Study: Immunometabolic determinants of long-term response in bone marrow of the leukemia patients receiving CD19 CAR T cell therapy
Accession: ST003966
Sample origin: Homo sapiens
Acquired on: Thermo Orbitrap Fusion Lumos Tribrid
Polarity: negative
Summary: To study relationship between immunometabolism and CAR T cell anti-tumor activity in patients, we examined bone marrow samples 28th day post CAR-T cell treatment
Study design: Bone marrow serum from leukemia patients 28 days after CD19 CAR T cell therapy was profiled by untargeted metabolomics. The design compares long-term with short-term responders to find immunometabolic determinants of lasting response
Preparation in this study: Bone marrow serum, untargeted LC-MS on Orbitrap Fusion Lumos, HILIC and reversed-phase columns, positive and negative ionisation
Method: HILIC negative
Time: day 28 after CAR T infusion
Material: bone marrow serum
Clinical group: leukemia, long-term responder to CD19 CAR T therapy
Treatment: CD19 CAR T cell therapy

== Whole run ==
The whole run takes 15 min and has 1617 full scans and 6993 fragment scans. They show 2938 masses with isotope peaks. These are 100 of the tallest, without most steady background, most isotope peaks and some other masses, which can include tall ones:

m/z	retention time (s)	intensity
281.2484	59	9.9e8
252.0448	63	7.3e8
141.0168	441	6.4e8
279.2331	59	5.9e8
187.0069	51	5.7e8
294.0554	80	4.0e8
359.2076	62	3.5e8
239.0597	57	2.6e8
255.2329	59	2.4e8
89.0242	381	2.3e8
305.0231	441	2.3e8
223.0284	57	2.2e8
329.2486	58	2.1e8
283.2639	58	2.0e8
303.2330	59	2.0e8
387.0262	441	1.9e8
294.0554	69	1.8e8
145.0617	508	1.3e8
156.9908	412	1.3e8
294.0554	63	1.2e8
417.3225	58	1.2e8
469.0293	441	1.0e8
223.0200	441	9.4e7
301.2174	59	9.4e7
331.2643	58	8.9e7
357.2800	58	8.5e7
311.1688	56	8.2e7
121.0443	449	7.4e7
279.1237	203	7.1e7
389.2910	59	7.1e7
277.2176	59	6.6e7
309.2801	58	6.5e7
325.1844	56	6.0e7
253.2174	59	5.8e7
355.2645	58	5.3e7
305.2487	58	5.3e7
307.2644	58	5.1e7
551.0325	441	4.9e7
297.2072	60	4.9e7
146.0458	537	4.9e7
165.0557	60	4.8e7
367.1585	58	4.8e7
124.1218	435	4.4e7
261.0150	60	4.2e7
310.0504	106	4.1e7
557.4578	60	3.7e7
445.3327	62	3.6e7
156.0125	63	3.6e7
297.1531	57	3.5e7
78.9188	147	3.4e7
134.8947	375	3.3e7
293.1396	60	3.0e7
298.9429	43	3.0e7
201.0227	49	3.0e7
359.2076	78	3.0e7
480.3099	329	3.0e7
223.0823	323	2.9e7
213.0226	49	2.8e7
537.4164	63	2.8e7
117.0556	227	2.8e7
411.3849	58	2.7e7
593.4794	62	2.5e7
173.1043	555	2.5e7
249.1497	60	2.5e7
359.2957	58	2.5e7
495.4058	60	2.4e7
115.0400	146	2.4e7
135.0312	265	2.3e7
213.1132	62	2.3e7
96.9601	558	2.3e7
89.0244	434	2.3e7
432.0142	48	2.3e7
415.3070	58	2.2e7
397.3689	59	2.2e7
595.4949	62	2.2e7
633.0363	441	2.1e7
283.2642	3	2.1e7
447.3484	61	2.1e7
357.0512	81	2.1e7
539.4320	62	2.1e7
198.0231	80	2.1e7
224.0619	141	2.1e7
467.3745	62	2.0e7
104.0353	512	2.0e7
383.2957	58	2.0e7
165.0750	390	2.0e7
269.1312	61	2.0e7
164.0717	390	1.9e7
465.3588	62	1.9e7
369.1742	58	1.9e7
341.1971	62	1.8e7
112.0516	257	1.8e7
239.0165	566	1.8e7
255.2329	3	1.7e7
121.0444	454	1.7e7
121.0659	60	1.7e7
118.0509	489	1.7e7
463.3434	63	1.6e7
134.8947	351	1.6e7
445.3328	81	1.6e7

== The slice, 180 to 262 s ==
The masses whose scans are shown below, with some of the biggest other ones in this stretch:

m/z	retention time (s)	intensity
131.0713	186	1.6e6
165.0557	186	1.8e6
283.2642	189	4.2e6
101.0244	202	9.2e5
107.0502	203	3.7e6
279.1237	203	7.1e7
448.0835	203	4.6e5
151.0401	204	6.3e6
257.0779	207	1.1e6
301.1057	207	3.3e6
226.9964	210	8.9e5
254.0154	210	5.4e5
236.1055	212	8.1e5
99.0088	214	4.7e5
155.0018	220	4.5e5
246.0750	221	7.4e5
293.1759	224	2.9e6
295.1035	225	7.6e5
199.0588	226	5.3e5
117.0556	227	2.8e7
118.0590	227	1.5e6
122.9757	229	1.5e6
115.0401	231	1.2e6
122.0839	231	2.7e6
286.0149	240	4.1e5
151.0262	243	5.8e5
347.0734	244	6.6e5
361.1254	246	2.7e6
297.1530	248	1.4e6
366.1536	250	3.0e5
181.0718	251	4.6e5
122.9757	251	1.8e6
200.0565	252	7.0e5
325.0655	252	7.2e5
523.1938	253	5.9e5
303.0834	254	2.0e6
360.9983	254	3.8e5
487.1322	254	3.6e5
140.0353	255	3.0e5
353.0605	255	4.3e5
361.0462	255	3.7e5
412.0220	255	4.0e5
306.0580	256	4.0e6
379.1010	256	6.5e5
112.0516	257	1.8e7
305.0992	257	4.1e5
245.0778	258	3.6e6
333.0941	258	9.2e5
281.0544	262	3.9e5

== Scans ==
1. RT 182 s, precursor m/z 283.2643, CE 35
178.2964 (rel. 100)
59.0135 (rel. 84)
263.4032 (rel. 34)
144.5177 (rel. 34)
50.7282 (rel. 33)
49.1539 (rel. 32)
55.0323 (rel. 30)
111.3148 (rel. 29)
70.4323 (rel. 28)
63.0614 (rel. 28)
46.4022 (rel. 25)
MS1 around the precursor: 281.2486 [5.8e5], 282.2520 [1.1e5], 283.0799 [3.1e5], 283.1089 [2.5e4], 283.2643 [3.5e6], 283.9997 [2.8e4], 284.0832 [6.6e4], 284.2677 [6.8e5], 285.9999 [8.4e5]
C18H35O2-; most likely C18H36O2 as [M-H]-. No structure assigned. Some main peaks are unassigned, so the spectrum may be mixed.

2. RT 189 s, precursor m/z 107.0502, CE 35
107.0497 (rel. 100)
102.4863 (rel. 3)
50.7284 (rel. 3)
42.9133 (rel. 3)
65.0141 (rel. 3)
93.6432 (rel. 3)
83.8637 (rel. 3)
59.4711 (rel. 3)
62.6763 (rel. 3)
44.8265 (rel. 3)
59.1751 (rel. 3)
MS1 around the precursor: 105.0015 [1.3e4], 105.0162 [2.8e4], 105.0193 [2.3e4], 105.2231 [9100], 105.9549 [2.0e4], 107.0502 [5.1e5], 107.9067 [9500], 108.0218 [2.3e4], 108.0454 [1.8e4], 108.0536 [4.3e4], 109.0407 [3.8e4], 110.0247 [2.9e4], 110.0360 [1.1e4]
Composition C7H7O-; not identified further. This scan alone may not settle the call.

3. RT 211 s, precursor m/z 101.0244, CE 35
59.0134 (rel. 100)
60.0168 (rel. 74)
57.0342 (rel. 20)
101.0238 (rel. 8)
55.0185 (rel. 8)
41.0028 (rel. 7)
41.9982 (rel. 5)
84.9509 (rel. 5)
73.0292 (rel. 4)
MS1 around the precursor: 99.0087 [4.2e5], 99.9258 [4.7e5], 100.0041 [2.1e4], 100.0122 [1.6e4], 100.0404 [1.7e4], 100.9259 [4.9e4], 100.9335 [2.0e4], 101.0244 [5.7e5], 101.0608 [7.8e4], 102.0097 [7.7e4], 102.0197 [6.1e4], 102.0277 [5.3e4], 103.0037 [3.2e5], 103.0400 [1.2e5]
Composition C4H5O3-; not identified further. (p = 1.00).
Peak assignments:
- 41.0028: C2HO- (loss of C2H4O2)
- 55.0185: C3H3O- (loss of CH2O2)
- 57.0342: C3H5O- (loss of CO2)
- 59.0134: C2H3O2- (loss of C2H2O)
- 101.0238: C4H5O3- (precursor)

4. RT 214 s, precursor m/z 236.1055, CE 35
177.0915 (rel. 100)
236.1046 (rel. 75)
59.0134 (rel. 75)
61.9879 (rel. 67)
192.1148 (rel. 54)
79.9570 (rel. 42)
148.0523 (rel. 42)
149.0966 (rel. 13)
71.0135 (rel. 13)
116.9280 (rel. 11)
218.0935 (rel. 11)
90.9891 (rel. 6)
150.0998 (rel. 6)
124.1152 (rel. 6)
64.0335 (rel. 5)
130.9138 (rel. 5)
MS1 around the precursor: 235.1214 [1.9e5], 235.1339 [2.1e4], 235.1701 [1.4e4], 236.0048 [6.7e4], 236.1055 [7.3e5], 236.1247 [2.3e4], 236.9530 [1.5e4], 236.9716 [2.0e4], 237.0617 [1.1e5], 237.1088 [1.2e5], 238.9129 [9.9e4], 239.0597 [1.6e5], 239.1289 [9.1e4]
Precursor loses H2O to 218.0935, CO2 to 192.1148. Low-mass fragments fit 71.0135 C3H3O2-, 59.0134 C2H3O2-. Tentative formulas, best first: C9H19NO4P- 0.22. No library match.

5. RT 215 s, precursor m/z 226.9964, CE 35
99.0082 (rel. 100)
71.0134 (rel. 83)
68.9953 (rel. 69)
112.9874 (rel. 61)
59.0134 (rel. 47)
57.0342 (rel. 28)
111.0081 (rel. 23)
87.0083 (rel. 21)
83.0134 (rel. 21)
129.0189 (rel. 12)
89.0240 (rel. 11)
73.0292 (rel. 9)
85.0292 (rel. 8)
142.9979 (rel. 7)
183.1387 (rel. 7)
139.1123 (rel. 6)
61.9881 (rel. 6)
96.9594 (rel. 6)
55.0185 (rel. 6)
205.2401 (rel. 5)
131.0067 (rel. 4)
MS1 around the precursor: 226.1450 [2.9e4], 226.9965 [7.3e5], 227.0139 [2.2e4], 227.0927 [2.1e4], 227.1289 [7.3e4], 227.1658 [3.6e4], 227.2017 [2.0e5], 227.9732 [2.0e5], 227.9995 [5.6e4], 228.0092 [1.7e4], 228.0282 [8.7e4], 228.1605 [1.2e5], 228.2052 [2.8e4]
C6H8ClO7-; most likely C6H8O7 as [M+Cl]-. No structure assigned. This ion alone may not settle the call. (p = 0.88).
Peak assignments:
- 55.0185: C3H3O-
- 57.0342: C3H5O-
- 59.0134: C2H3O2-
- 71.0134: C3H3O2-
- 73.0292: C3H5O2-
- 83.0134: C4H3O2-
- 85.0292: C4H5O2-
- 87.0083: C3H3O3-
- 89.0240: C3H5O3-
- 99.0082: C4H3O3-
- 111.0081: C5H3O3-
- 112.9874: C4HO4-
- 129.0189: C5H5O4- (loss of CH3ClO3)
- 142.9979: C5H3O5-

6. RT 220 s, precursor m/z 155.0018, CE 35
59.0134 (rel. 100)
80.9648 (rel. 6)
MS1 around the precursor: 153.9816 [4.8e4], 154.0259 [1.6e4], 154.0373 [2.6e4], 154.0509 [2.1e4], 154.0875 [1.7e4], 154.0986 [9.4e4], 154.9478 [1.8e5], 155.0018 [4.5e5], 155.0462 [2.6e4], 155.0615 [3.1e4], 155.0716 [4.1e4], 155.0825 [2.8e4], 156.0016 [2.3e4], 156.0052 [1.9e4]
Ion formula probably C3H7O5S-. This scan alone may not settle the call. (p = 0.83).
Peak assignments:
- 59.0134: C2H3O2- (loss of CH4O3S)
- 80.9648: HO3S- (loss of C3H6O2)

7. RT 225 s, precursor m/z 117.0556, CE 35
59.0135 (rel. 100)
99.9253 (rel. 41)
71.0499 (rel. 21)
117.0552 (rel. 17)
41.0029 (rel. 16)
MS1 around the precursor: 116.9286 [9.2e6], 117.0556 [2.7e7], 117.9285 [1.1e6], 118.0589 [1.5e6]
Composition C5H9O3-; not identified further. (p = 0.99).
Peak assignments:
- 41.0029: C2HO- (loss of C3H8O2)
- 59.0135: C2H3O2- (loss of C3H6O)
- 71.0499: C4H7O- (loss of CH2O2)
- 117.0552: C5H9O3- (precursor)

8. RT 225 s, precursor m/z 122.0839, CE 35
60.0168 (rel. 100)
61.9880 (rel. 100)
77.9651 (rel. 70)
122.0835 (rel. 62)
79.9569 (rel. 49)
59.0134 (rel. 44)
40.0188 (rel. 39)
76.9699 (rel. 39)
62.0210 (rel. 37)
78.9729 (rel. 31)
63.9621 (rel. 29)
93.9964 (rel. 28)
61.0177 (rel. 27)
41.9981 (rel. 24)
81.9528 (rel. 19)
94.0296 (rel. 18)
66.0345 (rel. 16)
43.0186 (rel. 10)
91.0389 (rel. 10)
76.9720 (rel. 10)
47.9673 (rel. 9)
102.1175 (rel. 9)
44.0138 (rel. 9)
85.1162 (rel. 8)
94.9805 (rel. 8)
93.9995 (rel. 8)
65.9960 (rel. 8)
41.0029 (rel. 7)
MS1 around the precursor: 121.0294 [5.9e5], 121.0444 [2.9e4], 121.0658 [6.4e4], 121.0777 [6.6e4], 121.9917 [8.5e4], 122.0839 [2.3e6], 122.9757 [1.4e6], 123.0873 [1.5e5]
Low-mass fragments fit 66.0345 C4H4N-. Formula: undetermined. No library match.

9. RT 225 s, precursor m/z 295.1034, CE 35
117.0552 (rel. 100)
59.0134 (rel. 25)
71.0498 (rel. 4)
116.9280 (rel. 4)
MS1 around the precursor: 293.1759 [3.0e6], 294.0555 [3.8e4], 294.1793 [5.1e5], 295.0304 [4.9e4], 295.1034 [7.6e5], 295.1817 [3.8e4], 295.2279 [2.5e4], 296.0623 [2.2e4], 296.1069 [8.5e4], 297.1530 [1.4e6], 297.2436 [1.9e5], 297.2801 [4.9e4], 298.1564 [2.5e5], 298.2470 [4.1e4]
Composition C11H19O9-; not identified further. (p = 0.96).
Peak assignments:
- 59.0134: C2H3O2-
- 71.0498: C4H7O-
- 117.0552: C5H9O3-

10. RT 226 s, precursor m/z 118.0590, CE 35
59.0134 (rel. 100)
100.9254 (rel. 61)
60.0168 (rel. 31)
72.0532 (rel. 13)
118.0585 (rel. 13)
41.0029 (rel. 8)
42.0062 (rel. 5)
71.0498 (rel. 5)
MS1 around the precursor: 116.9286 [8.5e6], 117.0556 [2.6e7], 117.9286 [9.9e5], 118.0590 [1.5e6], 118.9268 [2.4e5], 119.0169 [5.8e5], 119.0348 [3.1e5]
Composition C5H9O3-; not identified further. What was isolated is the M+1 isotope of that ion.

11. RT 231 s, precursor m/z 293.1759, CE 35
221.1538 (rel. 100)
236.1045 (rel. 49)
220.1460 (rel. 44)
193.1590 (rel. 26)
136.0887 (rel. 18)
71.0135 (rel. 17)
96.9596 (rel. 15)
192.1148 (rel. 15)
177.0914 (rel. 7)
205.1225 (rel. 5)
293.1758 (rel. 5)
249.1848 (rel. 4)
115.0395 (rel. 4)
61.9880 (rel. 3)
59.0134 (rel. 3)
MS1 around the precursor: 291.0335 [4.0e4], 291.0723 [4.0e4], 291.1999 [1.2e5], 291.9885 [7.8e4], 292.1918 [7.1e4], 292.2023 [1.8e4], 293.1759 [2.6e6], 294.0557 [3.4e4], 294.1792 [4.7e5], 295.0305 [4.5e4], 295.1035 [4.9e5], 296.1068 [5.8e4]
[M-H]- of C17H26O4; probably CC(C)(C)C1=CC(O)(CCC(=O)O)C=C(C(C)(C)C)C1=O or a near isomer. (p = 0.83). Class: Prenol lipids.
Peak assignments:
- 71.0135: C3H3O2-
- 115.0395: C5H7O3-
- 136.0887: C9H12O-•
- 177.0914: C11H13O2-
- 192.1148: C12H16O2-•
- 193.1590: C13H21O-
- 205.1225: C13H17O2- (loss of C4H8O2)
- 220.1460: C14H20O2-•
- 221.1538: C14H21O2- (loss of C3H4O2)
- 236.1045: C13H16O4-•
- 249.1848: C16H25O2- (loss of CO2)
- 293.1758: C17H25O4- (precursor)
Ranked candidates for C17H26O4 [M-H]-:
- CC(C)(C)C1=CC(O)(CCC(=O)O)C=C(C(C)(C)C)C1=O: 0.48
- something else: 0.52

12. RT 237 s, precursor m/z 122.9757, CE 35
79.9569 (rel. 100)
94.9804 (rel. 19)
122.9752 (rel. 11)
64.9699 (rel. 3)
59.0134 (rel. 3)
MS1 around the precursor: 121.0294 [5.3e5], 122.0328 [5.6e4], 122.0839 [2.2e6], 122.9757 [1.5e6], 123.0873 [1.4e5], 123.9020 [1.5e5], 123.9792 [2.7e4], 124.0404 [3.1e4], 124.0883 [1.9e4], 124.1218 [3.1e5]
C2H3O4S-; most likely C2H4O4S as [M-H]-. No structure assigned. (p = 1.00). Class: Organic sulfonic acids and derivatives.
Peak assignments:
- 94.9804: CH3O3S- (loss of CO)
- 122.9752: C2H3O4S- (precursor)
Ranked candidates for C2H4O4S [M-H]-:
- Sulfoacetaldehyde, O=CCS(=O)(=O)O: 0.48
- oxirane-2-sulfonic acid, O=S(=O)(O)C1CO1: 0.04
- something else: 0.48

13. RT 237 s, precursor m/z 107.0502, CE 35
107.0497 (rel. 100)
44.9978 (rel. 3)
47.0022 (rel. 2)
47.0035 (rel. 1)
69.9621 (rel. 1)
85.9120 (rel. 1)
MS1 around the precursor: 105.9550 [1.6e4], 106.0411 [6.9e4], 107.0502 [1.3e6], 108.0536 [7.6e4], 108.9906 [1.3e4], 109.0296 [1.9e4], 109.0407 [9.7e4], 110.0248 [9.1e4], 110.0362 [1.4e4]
Ion formula probably C7H7O-.

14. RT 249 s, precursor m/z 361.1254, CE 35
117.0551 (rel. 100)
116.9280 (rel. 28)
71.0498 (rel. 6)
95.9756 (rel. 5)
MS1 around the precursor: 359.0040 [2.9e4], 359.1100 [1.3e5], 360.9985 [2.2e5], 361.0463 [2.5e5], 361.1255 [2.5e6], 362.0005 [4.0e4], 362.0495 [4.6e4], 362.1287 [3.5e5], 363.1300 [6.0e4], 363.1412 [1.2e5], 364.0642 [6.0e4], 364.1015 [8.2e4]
Ion formula probably C14H21N2O9-. (p = 0.61).
Peak assignments:
- 71.0498: C4H7O-
- 117.0551: C5H9O3-

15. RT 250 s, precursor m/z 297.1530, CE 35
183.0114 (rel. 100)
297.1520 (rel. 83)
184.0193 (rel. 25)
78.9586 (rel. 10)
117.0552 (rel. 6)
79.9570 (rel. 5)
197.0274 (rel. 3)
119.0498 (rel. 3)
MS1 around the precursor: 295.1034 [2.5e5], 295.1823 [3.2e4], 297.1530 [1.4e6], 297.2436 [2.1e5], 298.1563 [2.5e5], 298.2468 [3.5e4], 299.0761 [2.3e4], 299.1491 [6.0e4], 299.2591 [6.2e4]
C16H25O3S-; most likely C16H26O3S as [M-H]-. No structure assigned. (p = 0.97). Class: Benzene and substituted derivatives.
Peak assignments:
- 117.0552: C5H9O3-
- 183.0114: C8H7O3S-
- 184.0193: C8H8O3S-•
- 297.1520: C16H25O3S- (precursor)
Ranked candidates for C16H26O3S [M-H]-:
- 4-decan-3-ylbenzenesulfonic acid, CCCCCCCC(CC)c1ccc(S(=O)(=O)O)cc1: 0.12
- 4-decan-2-ylbenzenesulfonic acid, CCCCCCCCC(C)c1ccc(S(=O)(=O)O)cc1: 0.07
- 4-decylbenzenesulfonic acid, CCCCCCCCCCc1ccc(S(=O)(=O)O)cc1: 0.05
- 4-decan-5-ylbenzenesulfonic acid, CCCCCC(CCCC)c1ccc(S(=O)(=O)O)cc1: 0.04
- C10-LAS, CCCCCCC(CCC)c1ccc(S(=O)(=O)O)cc1: 0.04
- something else: 0.68

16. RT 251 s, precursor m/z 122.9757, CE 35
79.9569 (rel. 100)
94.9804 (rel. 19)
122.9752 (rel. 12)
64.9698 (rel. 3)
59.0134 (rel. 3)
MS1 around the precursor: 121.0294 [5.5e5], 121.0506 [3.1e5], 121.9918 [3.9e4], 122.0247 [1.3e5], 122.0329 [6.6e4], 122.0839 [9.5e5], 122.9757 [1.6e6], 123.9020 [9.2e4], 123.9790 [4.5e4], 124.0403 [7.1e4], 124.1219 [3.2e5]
C2H3O4S-; most likely C2H4O4S as [M-H]-. No structure assigned. (p = 1.00). Class: Organic sulfonic acids and derivatives.
Peak assignments:
- 94.9804: CH3O3S- (loss of CO)
- 122.9752: C2H3O4S- (precursor)
Ranked candidates for C2H4O4S [M-H]-:
- Sulfoacetaldehyde, O=CCS(=O)(=O)O: 0.48
- oxirane-2-sulfonic acid, O=S(=O)(O)C1CO1: 0.04
- something else: 0.48

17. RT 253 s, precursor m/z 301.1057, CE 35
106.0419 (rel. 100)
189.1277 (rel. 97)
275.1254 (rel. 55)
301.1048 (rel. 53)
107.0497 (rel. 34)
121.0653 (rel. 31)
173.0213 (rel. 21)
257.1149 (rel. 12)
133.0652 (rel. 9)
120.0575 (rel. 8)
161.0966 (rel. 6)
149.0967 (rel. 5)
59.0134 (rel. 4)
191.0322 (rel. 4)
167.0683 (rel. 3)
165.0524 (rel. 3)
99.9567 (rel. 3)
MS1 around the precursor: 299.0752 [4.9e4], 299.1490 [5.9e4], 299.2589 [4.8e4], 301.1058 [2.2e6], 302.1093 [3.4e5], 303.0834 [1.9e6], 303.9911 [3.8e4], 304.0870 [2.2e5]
C15H18NaO5-; most likely C15H20O5 as [M+Na-2H]-. No structure assigned. (p = 0.92). Class: Benzene and substituted derivatives. This ion alone may not settle the call.
Peak assignments:
- 59.0134: C2H3O2-
- 106.0419: C7H6O-•
- 107.0497: C7H7O-
- 121.0653: C8H9O-
- 133.0652: C9H9O-
- 149.0967: C10H13O-
- 161.0966: C11H13O-
- 173.0213: C8H6NaO3-
- 189.1277: C13H17O-
- 257.1149: C14H18NaO3- (loss of CO2)
- 301.1048: C15H18NaO5- (precursor)

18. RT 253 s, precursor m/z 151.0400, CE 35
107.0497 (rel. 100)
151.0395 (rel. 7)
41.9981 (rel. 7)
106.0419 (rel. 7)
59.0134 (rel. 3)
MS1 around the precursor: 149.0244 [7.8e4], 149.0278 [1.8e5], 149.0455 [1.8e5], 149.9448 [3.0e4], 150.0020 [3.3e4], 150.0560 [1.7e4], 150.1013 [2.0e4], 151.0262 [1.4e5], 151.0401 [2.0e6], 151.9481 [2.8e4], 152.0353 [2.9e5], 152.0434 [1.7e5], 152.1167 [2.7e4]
Composition C8H7O3-; not identified further. (p = 1.00).
Peak assignments:
- 107.0497: C7H7O- (loss of CO2)
- 151.0395: C8H7O3- (precursor)

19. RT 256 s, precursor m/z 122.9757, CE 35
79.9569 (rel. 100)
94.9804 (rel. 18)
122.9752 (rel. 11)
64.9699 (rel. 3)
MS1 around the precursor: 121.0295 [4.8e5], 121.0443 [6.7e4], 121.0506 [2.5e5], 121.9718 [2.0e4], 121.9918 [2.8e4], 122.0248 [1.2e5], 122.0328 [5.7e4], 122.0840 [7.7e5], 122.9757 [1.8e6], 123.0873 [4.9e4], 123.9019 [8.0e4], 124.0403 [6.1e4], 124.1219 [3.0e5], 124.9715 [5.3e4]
C2H3O4S-; most likely C2H4O4S as [M-H]-. No structure assigned. (p = 1.00).
Peak assignments:
- 94.9804: CH3O3S- (loss of CO)
- 122.9752: C2H3O4S- (precursor)
Ranked candidates for C2H4O4S [M-H]-:
- Sulfoacetaldehyde, O=CCS(=O)(=O)O: 0.48
- oxirane-2-sulfonic acid, O=S(=O)(O)C1CO1: 0.04
- something else: 0.48

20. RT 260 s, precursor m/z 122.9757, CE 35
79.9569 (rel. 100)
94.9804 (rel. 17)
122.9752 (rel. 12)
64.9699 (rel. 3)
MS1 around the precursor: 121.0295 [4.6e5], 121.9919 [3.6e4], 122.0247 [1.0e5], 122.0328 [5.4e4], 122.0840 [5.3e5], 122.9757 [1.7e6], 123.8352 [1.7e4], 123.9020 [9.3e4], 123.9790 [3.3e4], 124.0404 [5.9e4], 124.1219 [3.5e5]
C2H3O4S-; most likely C2H4O4S as [M-H]-. No structure assigned. (p = 1.00). Class: Organic sulfonic acids and derivatives.
Peak assignments:
- 94.9804: CH3O3S- (loss of CO)
- 122.9752: C2H3O4S- (precursor)
Ranked candidates for C2H4O4S [M-H]-:
- Sulfoacetaldehyde, O=CCS(=O)(=O)O: 0.48
- oxirane-2-sulfonic acid, O=S(=O)(O)C1CO1: 0.04
- something else: 0.48

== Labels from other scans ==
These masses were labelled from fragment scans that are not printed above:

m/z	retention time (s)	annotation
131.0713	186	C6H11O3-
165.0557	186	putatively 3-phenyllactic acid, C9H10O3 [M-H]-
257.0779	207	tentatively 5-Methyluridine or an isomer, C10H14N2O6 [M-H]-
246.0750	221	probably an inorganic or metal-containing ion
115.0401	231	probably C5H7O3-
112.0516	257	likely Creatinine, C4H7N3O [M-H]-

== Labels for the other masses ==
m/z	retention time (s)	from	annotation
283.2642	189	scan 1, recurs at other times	probably C18H36O2 [M-H]- (the spectrum may be mixed) (perhaps background, or a peak's tail)
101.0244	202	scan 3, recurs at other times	C4H5O3- (perhaps background, or a peak's tail)
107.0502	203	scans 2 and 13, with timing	C7H7O-, probably an in-source fragment of the molecule that gives 301.1057 (C15H20O5)
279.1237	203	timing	probably [M-H]- of the molecule that gives 301.1057 (C15H20O5)
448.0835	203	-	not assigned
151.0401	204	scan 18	C8H7O3-
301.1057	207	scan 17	probably C15H20O5 [M+Na-2H]-
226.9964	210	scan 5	probably C6H8O7 [M+Cl]-
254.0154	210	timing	probably [M+NO3]- of the molecule that gives 226.9964 (C6H8O7)
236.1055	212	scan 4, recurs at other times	not assigned (perhaps background, or a peak's tail)
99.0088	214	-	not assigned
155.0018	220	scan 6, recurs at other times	tentatively C3H7O5S- (perhaps background, or a peak's tail)
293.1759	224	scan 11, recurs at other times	likely CC(C)(C)C1=CC(O)(CCC(=O)O)C=C(C(C)(C)C)C1=O or an isomer, C17H26O4 [M-H]-, usually a lab contaminant (perhaps background, or a peak's tail)
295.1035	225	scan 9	C11H19O9-
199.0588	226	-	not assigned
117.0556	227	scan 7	C5H9O3-
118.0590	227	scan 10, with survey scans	probably an isotope peak of 117.0556
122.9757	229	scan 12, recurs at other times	probably C2H4O4S [M-H]- (perhaps background, or a peak's tail)
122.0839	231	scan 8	not assigned
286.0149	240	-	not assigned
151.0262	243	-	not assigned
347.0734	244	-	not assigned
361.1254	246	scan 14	tentatively C14H21N2O9-
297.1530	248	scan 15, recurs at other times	probably C16H26O3S [M-H]- (perhaps background, or a peak's tail)
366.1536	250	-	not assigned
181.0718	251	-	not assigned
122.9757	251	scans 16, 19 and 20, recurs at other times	probably C2H4O4S [M-H]- (perhaps background, or a peak's tail)
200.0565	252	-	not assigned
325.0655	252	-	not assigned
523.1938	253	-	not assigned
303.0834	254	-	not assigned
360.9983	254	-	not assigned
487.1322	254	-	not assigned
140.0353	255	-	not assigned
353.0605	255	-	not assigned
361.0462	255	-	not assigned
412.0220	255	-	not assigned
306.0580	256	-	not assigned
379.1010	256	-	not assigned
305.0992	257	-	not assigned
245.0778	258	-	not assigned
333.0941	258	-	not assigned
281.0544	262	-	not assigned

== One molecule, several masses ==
- At 207 s, 3 masses probably come from one molecule, C15H20O5: 301.1057 [M+Na-2H]-, 279.1237 [M-H]- and 107.0502 fragment.
- At 210 s, 2 masses probably come from one molecule, C6H8O7: 226.9964 [M+Cl]- and 254.0154 [M+NO3]-.